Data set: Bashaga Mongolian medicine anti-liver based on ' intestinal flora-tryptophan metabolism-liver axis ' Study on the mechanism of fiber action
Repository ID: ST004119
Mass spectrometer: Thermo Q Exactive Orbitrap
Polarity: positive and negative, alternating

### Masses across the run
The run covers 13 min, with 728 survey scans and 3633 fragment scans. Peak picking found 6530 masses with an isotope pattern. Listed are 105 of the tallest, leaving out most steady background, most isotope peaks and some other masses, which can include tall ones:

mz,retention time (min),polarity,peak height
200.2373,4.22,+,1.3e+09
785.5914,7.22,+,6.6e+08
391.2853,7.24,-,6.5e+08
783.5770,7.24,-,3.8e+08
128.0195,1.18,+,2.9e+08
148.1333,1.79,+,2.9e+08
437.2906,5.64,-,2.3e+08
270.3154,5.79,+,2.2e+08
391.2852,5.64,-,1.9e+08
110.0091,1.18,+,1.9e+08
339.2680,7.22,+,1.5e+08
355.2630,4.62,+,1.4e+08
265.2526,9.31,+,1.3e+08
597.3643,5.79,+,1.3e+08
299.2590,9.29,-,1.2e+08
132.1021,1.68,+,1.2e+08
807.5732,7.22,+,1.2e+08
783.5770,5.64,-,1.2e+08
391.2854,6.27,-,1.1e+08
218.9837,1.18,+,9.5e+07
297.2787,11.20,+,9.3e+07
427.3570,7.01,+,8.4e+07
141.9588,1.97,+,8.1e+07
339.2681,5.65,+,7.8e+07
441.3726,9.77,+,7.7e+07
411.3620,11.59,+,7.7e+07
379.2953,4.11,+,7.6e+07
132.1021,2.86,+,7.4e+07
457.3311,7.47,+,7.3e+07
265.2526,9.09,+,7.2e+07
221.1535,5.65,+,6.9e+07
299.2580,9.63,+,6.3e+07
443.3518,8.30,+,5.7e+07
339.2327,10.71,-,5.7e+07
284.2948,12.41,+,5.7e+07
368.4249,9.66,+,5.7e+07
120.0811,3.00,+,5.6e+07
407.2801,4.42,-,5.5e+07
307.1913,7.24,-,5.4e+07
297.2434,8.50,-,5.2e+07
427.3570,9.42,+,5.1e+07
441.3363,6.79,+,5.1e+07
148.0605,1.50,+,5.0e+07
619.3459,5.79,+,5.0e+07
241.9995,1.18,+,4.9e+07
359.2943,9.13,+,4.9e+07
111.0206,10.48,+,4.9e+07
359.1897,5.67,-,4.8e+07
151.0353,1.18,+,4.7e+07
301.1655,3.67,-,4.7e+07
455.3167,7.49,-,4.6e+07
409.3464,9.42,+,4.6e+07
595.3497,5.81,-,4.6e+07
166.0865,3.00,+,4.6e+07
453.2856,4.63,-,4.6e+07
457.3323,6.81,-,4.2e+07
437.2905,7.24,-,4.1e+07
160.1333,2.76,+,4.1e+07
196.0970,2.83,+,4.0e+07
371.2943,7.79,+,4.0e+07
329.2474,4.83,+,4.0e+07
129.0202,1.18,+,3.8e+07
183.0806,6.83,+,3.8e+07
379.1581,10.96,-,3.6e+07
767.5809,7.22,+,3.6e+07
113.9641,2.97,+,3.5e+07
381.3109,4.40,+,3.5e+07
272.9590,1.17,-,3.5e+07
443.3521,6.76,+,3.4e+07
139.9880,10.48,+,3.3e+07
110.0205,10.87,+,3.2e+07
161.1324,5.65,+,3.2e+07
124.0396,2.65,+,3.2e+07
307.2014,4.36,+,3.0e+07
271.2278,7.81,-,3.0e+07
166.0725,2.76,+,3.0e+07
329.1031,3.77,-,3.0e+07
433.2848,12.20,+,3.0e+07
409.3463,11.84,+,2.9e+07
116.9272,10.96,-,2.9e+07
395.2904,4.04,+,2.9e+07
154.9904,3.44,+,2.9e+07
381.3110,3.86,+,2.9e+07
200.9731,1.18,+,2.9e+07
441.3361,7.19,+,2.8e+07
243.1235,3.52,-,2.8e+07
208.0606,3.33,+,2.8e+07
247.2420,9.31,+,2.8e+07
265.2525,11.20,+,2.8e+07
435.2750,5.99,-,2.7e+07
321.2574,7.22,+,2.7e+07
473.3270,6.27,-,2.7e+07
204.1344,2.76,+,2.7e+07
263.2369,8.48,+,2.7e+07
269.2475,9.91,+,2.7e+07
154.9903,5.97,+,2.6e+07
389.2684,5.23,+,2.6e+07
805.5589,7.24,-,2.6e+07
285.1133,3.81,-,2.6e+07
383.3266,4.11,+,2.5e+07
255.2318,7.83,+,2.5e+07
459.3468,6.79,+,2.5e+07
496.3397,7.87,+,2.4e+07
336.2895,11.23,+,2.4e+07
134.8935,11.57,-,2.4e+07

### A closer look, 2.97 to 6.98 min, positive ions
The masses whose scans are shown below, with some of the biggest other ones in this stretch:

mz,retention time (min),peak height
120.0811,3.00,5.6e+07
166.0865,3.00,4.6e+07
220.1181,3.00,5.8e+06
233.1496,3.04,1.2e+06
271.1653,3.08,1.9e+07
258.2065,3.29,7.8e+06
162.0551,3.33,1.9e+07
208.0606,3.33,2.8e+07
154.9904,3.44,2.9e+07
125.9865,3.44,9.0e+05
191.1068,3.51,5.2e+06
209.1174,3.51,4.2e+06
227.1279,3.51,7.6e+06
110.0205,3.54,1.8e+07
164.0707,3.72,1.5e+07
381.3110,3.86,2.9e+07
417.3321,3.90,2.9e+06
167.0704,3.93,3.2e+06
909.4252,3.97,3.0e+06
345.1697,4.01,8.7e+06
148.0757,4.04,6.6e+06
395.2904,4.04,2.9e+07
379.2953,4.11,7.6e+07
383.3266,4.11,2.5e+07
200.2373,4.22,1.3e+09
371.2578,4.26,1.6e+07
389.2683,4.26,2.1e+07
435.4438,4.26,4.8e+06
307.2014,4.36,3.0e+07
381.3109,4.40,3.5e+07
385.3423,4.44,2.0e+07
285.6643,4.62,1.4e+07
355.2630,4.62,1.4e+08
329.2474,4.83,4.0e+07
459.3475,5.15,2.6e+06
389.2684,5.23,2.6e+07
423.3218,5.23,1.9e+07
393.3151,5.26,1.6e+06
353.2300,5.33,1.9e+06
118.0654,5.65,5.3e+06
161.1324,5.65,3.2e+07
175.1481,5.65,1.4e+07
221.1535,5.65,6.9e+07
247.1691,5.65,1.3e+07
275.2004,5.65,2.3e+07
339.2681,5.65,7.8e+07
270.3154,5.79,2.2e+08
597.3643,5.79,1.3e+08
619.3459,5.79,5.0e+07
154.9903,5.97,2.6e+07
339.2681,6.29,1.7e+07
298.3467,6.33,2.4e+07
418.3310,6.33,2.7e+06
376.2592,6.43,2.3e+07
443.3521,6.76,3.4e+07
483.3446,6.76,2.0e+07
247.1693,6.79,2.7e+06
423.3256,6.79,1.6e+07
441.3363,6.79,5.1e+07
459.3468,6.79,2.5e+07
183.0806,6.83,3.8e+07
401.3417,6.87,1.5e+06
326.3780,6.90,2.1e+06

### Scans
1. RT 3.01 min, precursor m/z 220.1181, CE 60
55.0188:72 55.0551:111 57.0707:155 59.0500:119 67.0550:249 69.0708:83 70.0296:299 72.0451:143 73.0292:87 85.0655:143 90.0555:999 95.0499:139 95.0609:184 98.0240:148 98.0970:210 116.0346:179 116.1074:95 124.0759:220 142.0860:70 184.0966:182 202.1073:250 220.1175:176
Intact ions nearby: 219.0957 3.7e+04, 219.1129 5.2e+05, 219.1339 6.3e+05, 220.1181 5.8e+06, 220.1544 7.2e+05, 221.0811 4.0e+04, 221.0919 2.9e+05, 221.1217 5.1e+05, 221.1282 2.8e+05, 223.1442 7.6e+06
[M+H]+ of C9H17NO5, probably pantothenic acid, CC(C)(CO)C(O)C(=O)NCCC(=O)O.
Candidates for C9H17NO5 [M+H]+, with the chance of each:
pantothenic acid, CC(C)(CO)C(O)C(=O)NCCC(=O)O (0.84)
something else (0.16)
Peak formulas, by exact mass:
55.0188 C3H3O+ loss of C6H15NO4
55.0551 C4H7+ loss of C5H11NO5
57.0707 C4H9+ loss of C5H9NO5
59.0500 C3H7O+ loss of C6H11NO4
67.0550 C5H7+ loss of C4H11NO5
69.0708 C5H9+ loss of C4H9NO5
70.0296 C3H4NO+ loss of C6H14O4
72.0451 C3H6NO+ loss of C6H12O4
73.0292 C3H5O2+ loss of C6H13NO3
85.0655 C5H9O+ loss of C4H9NO4
90.0555 C3H8NO2+ loss of C6H10O3
95.0499 C6H7O+
98.0240 C4H4NO2+
98.0970 C6H12N+ loss of C3H6O5
116.0346 C4H6NO3+ (*C(=O)NCCC(=O)O)
116.1074 C6H14NO+ loss of C3H4O4
124.0759 C7H10NO+
142.0860 C7H12NO2+ loss of C2H6O3
220.1175 precursor

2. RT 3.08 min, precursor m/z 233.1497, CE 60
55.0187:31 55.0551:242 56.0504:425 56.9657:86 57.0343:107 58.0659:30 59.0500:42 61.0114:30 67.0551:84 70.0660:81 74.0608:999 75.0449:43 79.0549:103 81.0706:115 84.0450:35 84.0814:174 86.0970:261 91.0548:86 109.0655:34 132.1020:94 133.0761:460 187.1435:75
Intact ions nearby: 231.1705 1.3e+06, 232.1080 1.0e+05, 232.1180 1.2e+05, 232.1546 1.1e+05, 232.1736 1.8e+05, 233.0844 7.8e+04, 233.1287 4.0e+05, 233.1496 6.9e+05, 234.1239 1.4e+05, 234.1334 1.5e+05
C10H21N2O4+; most likely C10H20N2O4 as [M+H]+. No structure assigned. Class: Carboxylic acids and derivatives.
Candidates for C10H20N2O4 [M+H]+, with the chance of each:
Threonylleucine, CC(C)CC(NC(=O)C(N)C(C)O)C(=O)O (0.08)
Thr-Ile, CCC(C)C(NC(=O)C(N)C(C)O)C(=O)O (0.04)
something else (0.88)
Peak formulas, by exact mass:
55.0551 C4H7+ loss of C6H14N2O4
56.0504 C3H6N+ loss of C7H15NO4
57.0343 C3H5O+ loss of C7H16N2O3
59.0500 C3H7O+ loss of C7H14N2O3
67.0551 C5H7+ loss of C5H14N2O4
70.0660 C4H8N+ loss of C6H13NO4
74.0608 C3H8NO+ loss of C7H13NO3
75.0449 C3H7O2+ loss of C7H14N2O2
79.0549 C6H7+
81.0706 C6H9+ loss of C4H12N2O4
84.0814 C5H10N+ loss of C5H11NO4
86.0970 C5H12N+ loss of C5H9NO4
91.0548 C7H7+
132.1020 C6H14NO2+ loss of C4H7NO2
133.0761 C8H9N2+

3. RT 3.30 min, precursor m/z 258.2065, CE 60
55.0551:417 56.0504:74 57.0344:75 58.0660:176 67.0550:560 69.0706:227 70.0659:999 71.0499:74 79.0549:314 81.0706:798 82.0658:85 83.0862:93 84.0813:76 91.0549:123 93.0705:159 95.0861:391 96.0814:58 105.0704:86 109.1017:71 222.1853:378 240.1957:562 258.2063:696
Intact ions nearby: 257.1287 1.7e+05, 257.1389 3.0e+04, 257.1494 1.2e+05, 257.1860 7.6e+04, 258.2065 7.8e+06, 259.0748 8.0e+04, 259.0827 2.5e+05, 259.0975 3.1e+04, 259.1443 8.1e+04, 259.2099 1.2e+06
C14H28NO3+; most likely C14H27NO3 as [M+H]+. No structure assigned.
Candidates for C14H27NO3 [M+H]+, with the chance of each:
CC1NC(CCCCCCCC(=O)O)CCC1O (0.46)
something else (0.54)
Peak formulas, by exact mass:
55.0551 C4H7+
56.0504 C3H6N+
57.0344 C3H5O+
58.0660 C3H8N+
67.0550 C5H7+ loss of C9H21NO3
69.0706 C5H9+ loss of C9H19NO3
70.0659 C4H8N+ loss of C10H20O3
71.0499 C4H7O+ loss of C10H21NO2
79.0549 C6H7+
81.0706 C6H9+ loss of C8H19NO3
82.0658 C5H8N+ loss of C9H20O3
83.0862 C6H11+ loss of C8H17NO3
84.0813 C5H10N+ loss of C9H18O3
91.0549 C7H7+
93.0705 C7H9+
95.0861 C7H11+ loss of C7H17NO3
96.0814 C6H10N+ loss of C8H18O3
105.0704 C8H9+
109.1017 C8H13+ loss of C6H15NO3
222.1853 C14H24NO+ loss of 2 H2O
258.2063 precursor

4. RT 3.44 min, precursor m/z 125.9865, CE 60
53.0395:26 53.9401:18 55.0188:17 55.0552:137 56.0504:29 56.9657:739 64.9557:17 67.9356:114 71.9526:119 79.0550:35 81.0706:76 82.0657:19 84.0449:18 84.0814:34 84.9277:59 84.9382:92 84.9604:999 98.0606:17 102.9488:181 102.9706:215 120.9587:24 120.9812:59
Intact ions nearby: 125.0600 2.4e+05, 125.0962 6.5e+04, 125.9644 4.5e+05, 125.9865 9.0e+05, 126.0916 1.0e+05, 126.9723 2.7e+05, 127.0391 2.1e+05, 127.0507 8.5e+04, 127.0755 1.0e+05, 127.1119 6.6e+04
Reads as inorganic or metal-containing ion.

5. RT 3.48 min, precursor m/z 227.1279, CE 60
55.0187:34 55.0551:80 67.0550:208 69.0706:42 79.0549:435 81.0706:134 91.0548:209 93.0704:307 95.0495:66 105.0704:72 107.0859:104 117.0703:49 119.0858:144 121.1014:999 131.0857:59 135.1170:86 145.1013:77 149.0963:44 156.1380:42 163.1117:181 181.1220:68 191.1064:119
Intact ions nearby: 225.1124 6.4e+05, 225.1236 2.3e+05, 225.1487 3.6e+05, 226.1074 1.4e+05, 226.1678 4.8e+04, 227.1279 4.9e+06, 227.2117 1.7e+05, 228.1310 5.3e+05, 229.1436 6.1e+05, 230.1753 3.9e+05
C12H19O4+; most likely C12H18O4 as [M+H]+. No structure assigned.
Candidates for C12H18O4 [M+H]+, with the chance of each:
5-[4-(5-oxooxolan-2-yl)butyl]oxolan-2-one, O=C1CCC(CCCCC2CCC(=O)O2)O1 (0.11)
something else (0.89)
Peak formulas, by exact mass:
55.0551 C4H7+ loss of C8H12O4
67.0550 C5H7+ loss of C7H12O4
69.0706 C5H9+ loss of C7H10O4
79.0549 C6H7+ loss of C6H12O4
81.0706 C6H9+ loss of C6H10O4
91.0548 C7H7+ loss of C5H12O4
93.0704 C7H9+ loss of C5H10O4
95.0495 C6H7O+ loss of C6H12O3
105.0704 C8H9+ loss of C4H10O4
107.0859 C8H11+ loss of C4H8O4
117.0703 C9H9+
119.0858 C9H11+ loss of C3H8O4
121.1014 C9H13+ loss of C3H6O4
131.0857 C10H11+
135.1170 C10H15+ loss of C2H4O4
145.1013 C11H13+
149.0963 C10H13O+ loss of C2H6O3
163.1117 C11H15O+ loss of CH2O2 + H2O

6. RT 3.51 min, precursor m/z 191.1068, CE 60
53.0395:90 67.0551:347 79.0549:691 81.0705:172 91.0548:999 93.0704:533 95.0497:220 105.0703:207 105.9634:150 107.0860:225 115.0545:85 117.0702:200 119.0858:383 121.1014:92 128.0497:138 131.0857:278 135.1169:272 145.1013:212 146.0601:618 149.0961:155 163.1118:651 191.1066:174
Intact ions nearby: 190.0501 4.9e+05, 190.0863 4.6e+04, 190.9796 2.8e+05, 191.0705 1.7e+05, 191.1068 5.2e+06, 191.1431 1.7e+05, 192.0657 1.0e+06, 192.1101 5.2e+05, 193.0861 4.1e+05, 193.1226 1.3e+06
Comes out with scan 5, and together they fit one molecule, C12H18O4, as [M+H]+ there and [M+H-2H2O]+ here. So this ion is probably C12H15O2+.
Peak formulas, by exact mass:
53.0395 C4H5+ loss of C8H10O2
67.0551 C5H7+ loss of C7H8O2
79.0549 C6H7+ loss of C6H8O2
81.0705 C6H9+ loss of C6H6O2
91.0548 C7H7+ loss of C5H8O2
93.0704 C7H9+ loss of C5H6O2
95.0497 C6H7O+ loss of C6H8O
105.0703 C8H9+ loss of C4H6O2
107.0860 C8H11+ loss of C4H4O2
115.0545 C9H7+ loss of C3H8O2
117.0702 C9H9+ loss of C3H6O2
119.0858 C9H11+ loss of C3H4O2
121.1014 C9H13+ loss of C3H2O2
131.0857 C10H11+ loss of C2H4O2
135.1169 C10H15+ loss of C2O2
145.1013 C11H13+ loss of CH2O2
149.0961 C10H13O+ loss of C2H2O
163.1118 C11H15O+ loss of CO
191.1066 precursor

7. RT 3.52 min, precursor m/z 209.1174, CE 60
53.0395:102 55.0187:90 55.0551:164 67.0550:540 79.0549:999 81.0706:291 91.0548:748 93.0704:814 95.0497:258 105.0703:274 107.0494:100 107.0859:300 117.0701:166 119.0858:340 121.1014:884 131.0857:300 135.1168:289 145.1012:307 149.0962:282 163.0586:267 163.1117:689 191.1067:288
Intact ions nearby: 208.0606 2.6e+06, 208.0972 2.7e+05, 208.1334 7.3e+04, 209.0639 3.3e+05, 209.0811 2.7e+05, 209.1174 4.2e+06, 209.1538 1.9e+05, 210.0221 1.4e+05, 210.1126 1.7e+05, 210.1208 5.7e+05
Comes out with scan 5, and the two masses fit one molecule, C12H18O4, as [M+H]+ there and [M+H-H2O]+ here. That would make the ion C12H17O3+.
Peak formulas, by exact mass:
53.0395 C4H5+ loss of C8H12O3
55.0187 C3H3O+ loss of C9H14O2
55.0551 C4H7+ loss of C8H10O3
67.0550 C5H7+ loss of C7H10O3
79.0549 C6H7+ loss of C6H10O3
81.0706 C6H9+ loss of C6H8O3
91.0548 C7H7+ loss of C5H10O3
93.0704 C7H9+ loss of C5H8O3
95.0497 C6H7O+ loss of C6H10O2
105.0703 C8H9+ loss of C4H8O3
107.0494 C7H7O+ loss of C5H10O2
107.0859 C8H11+ loss of C4H6O3
117.0701 C9H9+ loss of C3H8O3
119.0858 C9H11+ loss of C3H6O3
121.1014 C9H13+ loss of C3H4O3
131.0857 C10H11+ loss of C2H6O3
135.1168 C10H15+ loss of C2H2O3
145.1012 C11H13+ loss of CH2O2 + H2O
149.0962 C10H13O+ loss of C2H4O2
163.1117 C11H15O+ loss of CH2O2
191.1067 C12H15O2+ loss of H2O

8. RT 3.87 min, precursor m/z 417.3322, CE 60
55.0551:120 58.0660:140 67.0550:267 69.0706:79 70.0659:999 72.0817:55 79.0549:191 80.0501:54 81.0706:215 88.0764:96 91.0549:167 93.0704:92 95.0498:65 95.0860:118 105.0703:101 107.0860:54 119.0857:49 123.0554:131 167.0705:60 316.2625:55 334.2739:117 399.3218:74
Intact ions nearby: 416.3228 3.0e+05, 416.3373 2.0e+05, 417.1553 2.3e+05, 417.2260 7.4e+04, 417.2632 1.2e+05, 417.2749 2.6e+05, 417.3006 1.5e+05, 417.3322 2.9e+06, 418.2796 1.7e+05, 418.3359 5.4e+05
Ion formula C22H45N2O5+; adduct and structure open. Another ion of the same compound would help confirm this.
Peak formulas, by exact mass:
55.0551 C4H7+
58.0660 C3H8N+
67.0550 C5H7+
69.0706 C5H9+
70.0659 C4H8N+
72.0817 C4H10N+
79.0549 C6H7+
80.0501 C5H6N+
81.0706 C6H9+
88.0764 C4H10NO+
91.0549 C7H7+
93.0704 C7H9+
95.0498 C6H7O+
95.0860 C7H11+
105.0703 C8H9+
107.0860 C8H11+
119.0857 C9H11+
123.0554 C6H7N2O+
167.0705 C9H11O3+

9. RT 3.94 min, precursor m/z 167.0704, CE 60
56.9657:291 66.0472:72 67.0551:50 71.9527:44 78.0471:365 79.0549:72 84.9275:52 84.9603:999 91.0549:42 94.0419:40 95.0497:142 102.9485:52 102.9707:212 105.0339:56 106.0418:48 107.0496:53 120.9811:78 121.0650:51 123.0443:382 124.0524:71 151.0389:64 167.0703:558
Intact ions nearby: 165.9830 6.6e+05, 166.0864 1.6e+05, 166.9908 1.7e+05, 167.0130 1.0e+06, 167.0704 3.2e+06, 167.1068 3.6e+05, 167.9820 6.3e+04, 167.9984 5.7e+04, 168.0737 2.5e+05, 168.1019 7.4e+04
Ion formula C9H11O3+; adduct and structure open. Some main peaks are unassigned, so the spectrum may be mixed.

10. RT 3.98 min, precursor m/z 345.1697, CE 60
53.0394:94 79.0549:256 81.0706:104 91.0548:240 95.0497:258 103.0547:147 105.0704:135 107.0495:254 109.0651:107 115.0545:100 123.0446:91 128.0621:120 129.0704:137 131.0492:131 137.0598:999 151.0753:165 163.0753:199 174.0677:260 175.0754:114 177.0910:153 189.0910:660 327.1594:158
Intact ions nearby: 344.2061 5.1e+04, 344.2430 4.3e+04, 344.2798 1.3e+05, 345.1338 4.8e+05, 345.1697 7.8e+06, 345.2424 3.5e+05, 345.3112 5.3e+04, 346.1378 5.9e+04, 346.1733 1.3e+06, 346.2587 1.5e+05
Ion formula C20H25O5+; adduct and structure open.
Peak formulas, by exact mass:
53.0394 C4H5+
79.0549 C6H7+
81.0706 C6H9+
91.0548 C7H7+
95.0497 C6H7O+
103.0547 C8H7+
105.0704 C8H9+
107.0495 C7H7O+
109.0651 C7H9O+
115.0545 C9H7+
123.0446 C7H7O2+
128.0621 C10H8+•
129.0704 C10H9+
131.0492 C9H7O+
137.0598 C8H9O2+
151.0753 C9H11O2+ loss of C11H14O3
163.0753 C10H11O2+ loss of C10H14O3
174.0677 C11H10O2+•
175.0754 C11H11O2+ loss of C9H14O3
177.0910 C11H13O2+ loss of C9H12O3
189.0910 C12H13O2+ loss of C8H12O3

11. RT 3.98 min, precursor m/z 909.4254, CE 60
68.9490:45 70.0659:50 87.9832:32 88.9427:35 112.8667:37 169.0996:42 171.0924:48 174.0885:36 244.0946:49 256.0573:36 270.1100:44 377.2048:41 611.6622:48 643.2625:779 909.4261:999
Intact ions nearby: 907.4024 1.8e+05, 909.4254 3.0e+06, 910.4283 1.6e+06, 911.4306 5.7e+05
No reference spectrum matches. Formula: undetermined. Fragments with one fitting formula: 171.0924 C11H11N2+, 70.0659 C4H8N+.

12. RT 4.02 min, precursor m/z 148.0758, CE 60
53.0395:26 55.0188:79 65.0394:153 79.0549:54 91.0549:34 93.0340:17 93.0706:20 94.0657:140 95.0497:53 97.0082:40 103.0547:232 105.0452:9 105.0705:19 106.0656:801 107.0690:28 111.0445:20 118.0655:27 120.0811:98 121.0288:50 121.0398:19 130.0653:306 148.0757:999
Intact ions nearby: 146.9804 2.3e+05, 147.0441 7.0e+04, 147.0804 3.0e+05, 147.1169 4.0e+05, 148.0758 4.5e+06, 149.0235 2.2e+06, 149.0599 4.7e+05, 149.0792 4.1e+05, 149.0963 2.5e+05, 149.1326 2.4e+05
Ion formula C9H10NO+; adduct and structure open. Class: Quinolines and derivatives. Possibly formed in the source.
Peak formulas, by exact mass:
55.0188 C3H3O+ loss of C6H7N
65.0394 C5H5+ loss of C4H5NO
79.0549 C6H7+ loss of C3H3NO
91.0549 C7H7+ loss of C2H3NO
94.0657 C6H8N+ loss of C3H2O
95.0497 C6H7O+ loss of C3H3N
103.0547 C8H7+ loss of CH3NO
106.0656 C7H8N+ loss of C2H2O
120.0811 C8H10N+ loss of CO
130.0653 C9H8N+ loss of H2O
148.0757 precursor

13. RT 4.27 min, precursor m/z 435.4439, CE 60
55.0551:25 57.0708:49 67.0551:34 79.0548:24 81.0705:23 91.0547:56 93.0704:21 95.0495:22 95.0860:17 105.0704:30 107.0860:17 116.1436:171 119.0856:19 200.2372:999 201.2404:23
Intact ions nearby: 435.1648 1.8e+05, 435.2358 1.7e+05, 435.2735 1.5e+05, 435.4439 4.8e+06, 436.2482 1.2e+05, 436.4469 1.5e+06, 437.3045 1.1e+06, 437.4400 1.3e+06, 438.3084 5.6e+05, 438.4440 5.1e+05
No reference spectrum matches. Formula: undetermined. Fragments with one fitting formula: 116.1436 C7H18N+, 91.0547 C7H7+.

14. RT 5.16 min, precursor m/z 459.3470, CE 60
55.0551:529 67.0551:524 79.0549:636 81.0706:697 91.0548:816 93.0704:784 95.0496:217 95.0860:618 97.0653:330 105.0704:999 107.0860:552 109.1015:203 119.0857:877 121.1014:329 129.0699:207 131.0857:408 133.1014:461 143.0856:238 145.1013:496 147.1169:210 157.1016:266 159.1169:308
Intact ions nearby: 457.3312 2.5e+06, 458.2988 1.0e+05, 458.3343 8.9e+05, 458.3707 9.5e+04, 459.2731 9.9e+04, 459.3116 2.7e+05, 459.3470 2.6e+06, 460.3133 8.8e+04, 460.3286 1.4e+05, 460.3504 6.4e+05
C29H47O4+; most likely C29H46O4 as [M+H]+. No structure assigned. Class: Prenol lipids.
Peak formulas, by exact mass:
55.0551 C4H7+
67.0551 C5H7+
79.0549 C6H7+
81.0706 C6H9+
91.0548 C7H7+
93.0704 C7H9+
95.0496 C6H7O+
95.0860 C7H11+
97.0653 C6H9O+
105.0704 C8H9+
107.0860 C8H11+
109.1015 C8H13+
119.0857 C9H11+
121.1014 C9H13+
129.0699 C10H9+
131.0857 C10H11+
133.1014 C10H13+
143.0856 C11H11+
145.1013 C11H13+
147.1169 C11H15+
157.1016 C12H13+
159.1169 C12H15+

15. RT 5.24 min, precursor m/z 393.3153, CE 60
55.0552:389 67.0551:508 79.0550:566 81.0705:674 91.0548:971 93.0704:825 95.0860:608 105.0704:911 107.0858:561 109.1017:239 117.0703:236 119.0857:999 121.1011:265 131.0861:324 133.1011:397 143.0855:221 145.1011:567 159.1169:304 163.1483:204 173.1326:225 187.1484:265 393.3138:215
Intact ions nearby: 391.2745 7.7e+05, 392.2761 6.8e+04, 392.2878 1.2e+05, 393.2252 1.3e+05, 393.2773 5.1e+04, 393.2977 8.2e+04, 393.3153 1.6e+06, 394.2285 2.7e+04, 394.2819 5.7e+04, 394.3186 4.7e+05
Best ion formula, uncertain: C28H41O+.
Peak formulas, by exact mass:
55.0552 C4H7+
67.0551 C5H7+
79.0550 C6H7+
81.0705 C6H9+
91.0548 C7H7+
93.0704 C7H9+
95.0860 C7H11+
105.0704 C8H9+
107.0858 C8H11+
109.1017 C8H13+
117.0703 C9H9+
119.0857 C9H11+
121.1011 C9H13+
131.0861 C10H11+
133.1011 C10H13+
143.0855 C11H11+
145.1011 C11H13+
159.1169 C12H15+
163.1483 C12H19+
173.1326 C13H17+
187.1484 C14H19+
393.3138 precursor

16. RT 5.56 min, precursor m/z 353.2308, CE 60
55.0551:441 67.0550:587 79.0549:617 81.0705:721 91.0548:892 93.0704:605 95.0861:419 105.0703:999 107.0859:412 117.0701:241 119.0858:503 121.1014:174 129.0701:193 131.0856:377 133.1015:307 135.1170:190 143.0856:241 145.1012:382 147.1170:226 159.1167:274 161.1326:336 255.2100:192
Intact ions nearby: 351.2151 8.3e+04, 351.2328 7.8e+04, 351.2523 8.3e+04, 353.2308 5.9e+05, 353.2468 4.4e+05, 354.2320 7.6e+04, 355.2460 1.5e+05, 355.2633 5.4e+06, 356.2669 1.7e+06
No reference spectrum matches. Formula: undetermined. Fragments with one fitting formula: 135.1170 C10H15+, 133.1015 C10H13+, 129.0701 C10H9+, 121.1014 C9H13+, 119.0858 C9H11+, 117.0701 C9H9+, 107.0859 C8H11+, 105.0703 C8H9+, 95.0861 C7H11+, 93.0704 C7H9+, 91.0548 C7H7+, 81.0705 C6H9+, 79.0549 C6H7+. Commonly read as 91.0548 (benzyl or tropylium), though other structures fit.

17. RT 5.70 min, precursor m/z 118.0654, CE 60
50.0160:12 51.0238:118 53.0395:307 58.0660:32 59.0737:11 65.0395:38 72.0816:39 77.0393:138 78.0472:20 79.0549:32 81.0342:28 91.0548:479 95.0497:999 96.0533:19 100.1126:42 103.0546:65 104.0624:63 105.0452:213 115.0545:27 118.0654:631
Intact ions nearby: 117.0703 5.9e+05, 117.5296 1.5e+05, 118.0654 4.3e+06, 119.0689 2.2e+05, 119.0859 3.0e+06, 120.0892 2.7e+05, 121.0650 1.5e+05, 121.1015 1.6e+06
Best ion formula, uncertain: C8H8N+.

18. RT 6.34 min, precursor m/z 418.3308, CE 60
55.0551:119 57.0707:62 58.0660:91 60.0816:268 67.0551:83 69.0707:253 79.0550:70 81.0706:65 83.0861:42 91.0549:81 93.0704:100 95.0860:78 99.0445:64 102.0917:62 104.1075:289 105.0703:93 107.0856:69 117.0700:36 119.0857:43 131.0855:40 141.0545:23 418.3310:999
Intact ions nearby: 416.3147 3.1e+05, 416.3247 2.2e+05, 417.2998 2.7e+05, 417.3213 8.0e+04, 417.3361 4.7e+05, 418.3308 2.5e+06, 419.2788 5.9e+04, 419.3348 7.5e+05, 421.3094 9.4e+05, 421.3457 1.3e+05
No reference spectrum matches. Formula: undetermined. Fragments with one fitting formula: 119.0857 C9H11+, 117.0700 C9H9+, 107.0856 C8H11+, 105.0703 C8H9+, 104.1075 C5H14NO+, 102.0917 C5H12NO+, 99.0445 C5H7O2+, 95.0860 C7H11+, 93.0704 C7H9+, 91.0549 C7H7+, 83.0861 C6H11+, 81.0706 C6H9+, 79.0550 C6H7+. Commonly read as 104.1075 (choline), 91.0549 (benzyl or tropylium), though other structures fit.

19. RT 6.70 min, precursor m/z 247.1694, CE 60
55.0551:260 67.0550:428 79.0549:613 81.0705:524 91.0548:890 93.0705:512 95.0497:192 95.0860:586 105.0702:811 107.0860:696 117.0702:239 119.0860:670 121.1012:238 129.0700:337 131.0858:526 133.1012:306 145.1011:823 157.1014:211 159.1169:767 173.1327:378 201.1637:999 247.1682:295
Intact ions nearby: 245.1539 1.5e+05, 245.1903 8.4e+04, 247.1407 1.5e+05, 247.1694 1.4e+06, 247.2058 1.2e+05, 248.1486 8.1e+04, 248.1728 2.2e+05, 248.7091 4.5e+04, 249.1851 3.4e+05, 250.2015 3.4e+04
Ion formula C16H23O2+; adduct and structure open.
Peak formulas, by exact mass:
55.0551 C4H7+ loss of C12H16O2
67.0550 C5H7+ loss of C11H16O2
79.0549 C6H7+ loss of C10H16O2
81.0705 C6H9+ loss of C10H14O2
91.0548 C7H7+ loss of C9H16O2
93.0705 C7H9+ loss of C9H14O2
95.0497 C6H7O+ loss of C10H16O
95.0860 C7H11+ loss of C9H12O2
105.0702 C8H9+ loss of C8H14O2
107.0860 C8H11+ loss of C8H12O2
117.0702 C9H9+ loss of C7H14O2
119.0860 C9H11+ loss of C7H12O2
121.1012 C9H13+ loss of C7H10O2
129.0700 C10H9+ loss of C6H14O2
131.0858 C10H11+ loss of C6H12O2
133.1012 C10H13+ loss of C6H10O2
145.1011 C11H13+ loss of C5H10O2
157.1014 C12H13+ loss of C4H10O2
159.1169 C12H15+ loss of C4H8O2
173.1327 C13H17+ loss of C3H6O2
247.1682 precursor

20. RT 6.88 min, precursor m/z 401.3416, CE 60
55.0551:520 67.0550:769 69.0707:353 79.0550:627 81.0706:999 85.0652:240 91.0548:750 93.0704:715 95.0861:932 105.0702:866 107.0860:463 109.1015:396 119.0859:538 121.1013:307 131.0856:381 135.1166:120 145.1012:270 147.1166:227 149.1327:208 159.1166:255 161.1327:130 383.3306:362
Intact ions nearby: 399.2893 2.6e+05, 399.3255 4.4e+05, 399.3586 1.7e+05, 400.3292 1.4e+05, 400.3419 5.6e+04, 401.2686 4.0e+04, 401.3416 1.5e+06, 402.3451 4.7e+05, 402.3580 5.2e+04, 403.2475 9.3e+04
C27H45O2+; most likely C27H44O2 as [M+H]+. No structure assigned. Class: Steroids and steroid derivatives.
Peak formulas, by exact mass:
55.0551 C4H7+
67.0550 C5H7+
69.0707 C5H9+
79.0550 C6H7+
81.0706 C6H9+
85.0652 C5H9O+
91.0548 C7H7+
93.0704 C7H9+
95.0861 C7H11+
105.0702 C8H9+
107.0860 C8H11+
109.1015 C8H13+
119.0859 C9H11+
121.1013 C9H13+
131.0856 C10H11+
135.1166 C10H15+
145.1012 C11H13+
147.1166 C11H15+
149.1327 C11H17+
159.1166 C12H15+
161.1327 C12H17+

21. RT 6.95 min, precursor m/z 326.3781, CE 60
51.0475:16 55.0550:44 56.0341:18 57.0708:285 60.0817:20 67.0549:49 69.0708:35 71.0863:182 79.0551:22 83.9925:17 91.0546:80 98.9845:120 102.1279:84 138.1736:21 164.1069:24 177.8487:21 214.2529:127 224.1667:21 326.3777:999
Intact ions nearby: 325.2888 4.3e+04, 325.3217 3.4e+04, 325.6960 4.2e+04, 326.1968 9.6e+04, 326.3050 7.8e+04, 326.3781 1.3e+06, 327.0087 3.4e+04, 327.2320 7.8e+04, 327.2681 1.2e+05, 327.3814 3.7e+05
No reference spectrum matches. Formula: undetermined. Fragments with one fitting formula: 102.1279 C6H16N+, 91.0546 C7H7+, 71.0863 C5H11+, 67.0549 C5H7+. Commonly read as 91.0546 (benzyl or tropylium), though other structures fit.

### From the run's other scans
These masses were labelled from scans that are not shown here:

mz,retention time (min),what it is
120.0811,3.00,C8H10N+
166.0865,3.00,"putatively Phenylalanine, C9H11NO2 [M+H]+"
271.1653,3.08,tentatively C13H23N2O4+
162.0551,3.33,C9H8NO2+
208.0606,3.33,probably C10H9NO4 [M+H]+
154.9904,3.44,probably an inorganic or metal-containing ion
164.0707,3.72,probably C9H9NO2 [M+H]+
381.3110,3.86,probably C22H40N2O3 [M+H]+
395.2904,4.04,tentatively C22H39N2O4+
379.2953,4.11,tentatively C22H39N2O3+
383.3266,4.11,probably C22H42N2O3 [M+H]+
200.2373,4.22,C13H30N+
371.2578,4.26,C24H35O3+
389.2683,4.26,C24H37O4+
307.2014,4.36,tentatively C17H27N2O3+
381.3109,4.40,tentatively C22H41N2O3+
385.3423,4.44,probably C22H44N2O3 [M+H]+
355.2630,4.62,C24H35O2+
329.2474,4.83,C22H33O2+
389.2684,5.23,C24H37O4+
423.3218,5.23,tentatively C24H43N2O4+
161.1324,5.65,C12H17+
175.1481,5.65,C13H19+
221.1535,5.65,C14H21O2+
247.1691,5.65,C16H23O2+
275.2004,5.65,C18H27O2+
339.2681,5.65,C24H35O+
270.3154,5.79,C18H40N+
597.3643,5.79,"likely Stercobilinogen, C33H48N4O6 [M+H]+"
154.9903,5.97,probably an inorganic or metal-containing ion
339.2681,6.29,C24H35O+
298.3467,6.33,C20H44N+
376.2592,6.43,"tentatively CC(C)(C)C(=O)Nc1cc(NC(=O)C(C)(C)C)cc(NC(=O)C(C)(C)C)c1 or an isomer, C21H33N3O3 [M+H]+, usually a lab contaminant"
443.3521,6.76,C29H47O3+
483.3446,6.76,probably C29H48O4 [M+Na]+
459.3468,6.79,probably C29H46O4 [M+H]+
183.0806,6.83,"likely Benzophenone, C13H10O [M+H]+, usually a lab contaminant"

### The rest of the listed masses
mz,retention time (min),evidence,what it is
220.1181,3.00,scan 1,"likely pantothenic acid, C9H17NO5 [M+H]+"
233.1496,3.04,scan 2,probably C10H20N2O4 [M+H]+
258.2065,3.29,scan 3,probably C14H27NO3 [M+H]+
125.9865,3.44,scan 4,probably an inorganic or metal-containing ion
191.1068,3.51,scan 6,C12H15O2+
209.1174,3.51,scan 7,C12H17O3+
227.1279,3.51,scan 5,probably C12H18O4 [M+H]+
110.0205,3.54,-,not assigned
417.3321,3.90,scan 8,probably C22H45N2O5+
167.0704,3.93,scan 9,probably C9H11O3+ (the spectrum may be mixed)
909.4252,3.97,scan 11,not assigned
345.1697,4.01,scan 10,C20H25O5+
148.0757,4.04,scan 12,C9H10NO+
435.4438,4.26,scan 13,not assigned
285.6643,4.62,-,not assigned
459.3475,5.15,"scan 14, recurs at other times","probably C29H46O4 [M+H]+ (perhaps background, or a peak's tail)"
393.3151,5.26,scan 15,tentatively C28H41O+
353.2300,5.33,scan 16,not assigned
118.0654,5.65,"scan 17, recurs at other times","tentatively C8H8N+ (perhaps background, or a peak's tail)"
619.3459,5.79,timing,probably [M+Na]+ of the molecule that gives 597.3643 (likely Stercobilinogen)
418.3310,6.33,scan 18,not assigned
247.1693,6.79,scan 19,C16H23O2+
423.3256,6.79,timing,probably [M+H-2H2O]+ of the molecule that gives 459.3468 (C29H46O4)
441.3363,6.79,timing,probably [M+H-H2O]+ of the molecule that gives 459.3468 (C29H46O4)
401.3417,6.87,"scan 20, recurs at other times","probably C27H44O2 [M+H]+ (perhaps background, or a peak's tail)"
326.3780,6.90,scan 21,not assigned

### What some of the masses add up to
- At 5.79 min, 2 masses probably come from one molecule, likely Stercobilinogen (C33H48N4O6): 597.3643 [M+H]+ and 619.3459 [M+Na]+.
- At 6.79 min, 3 masses probably come from one molecule, C29H46O4: 459.3468 [M+H]+, 441.3363 [M+H-H2O]+ and 423.3256 [M+H-2H2O]+.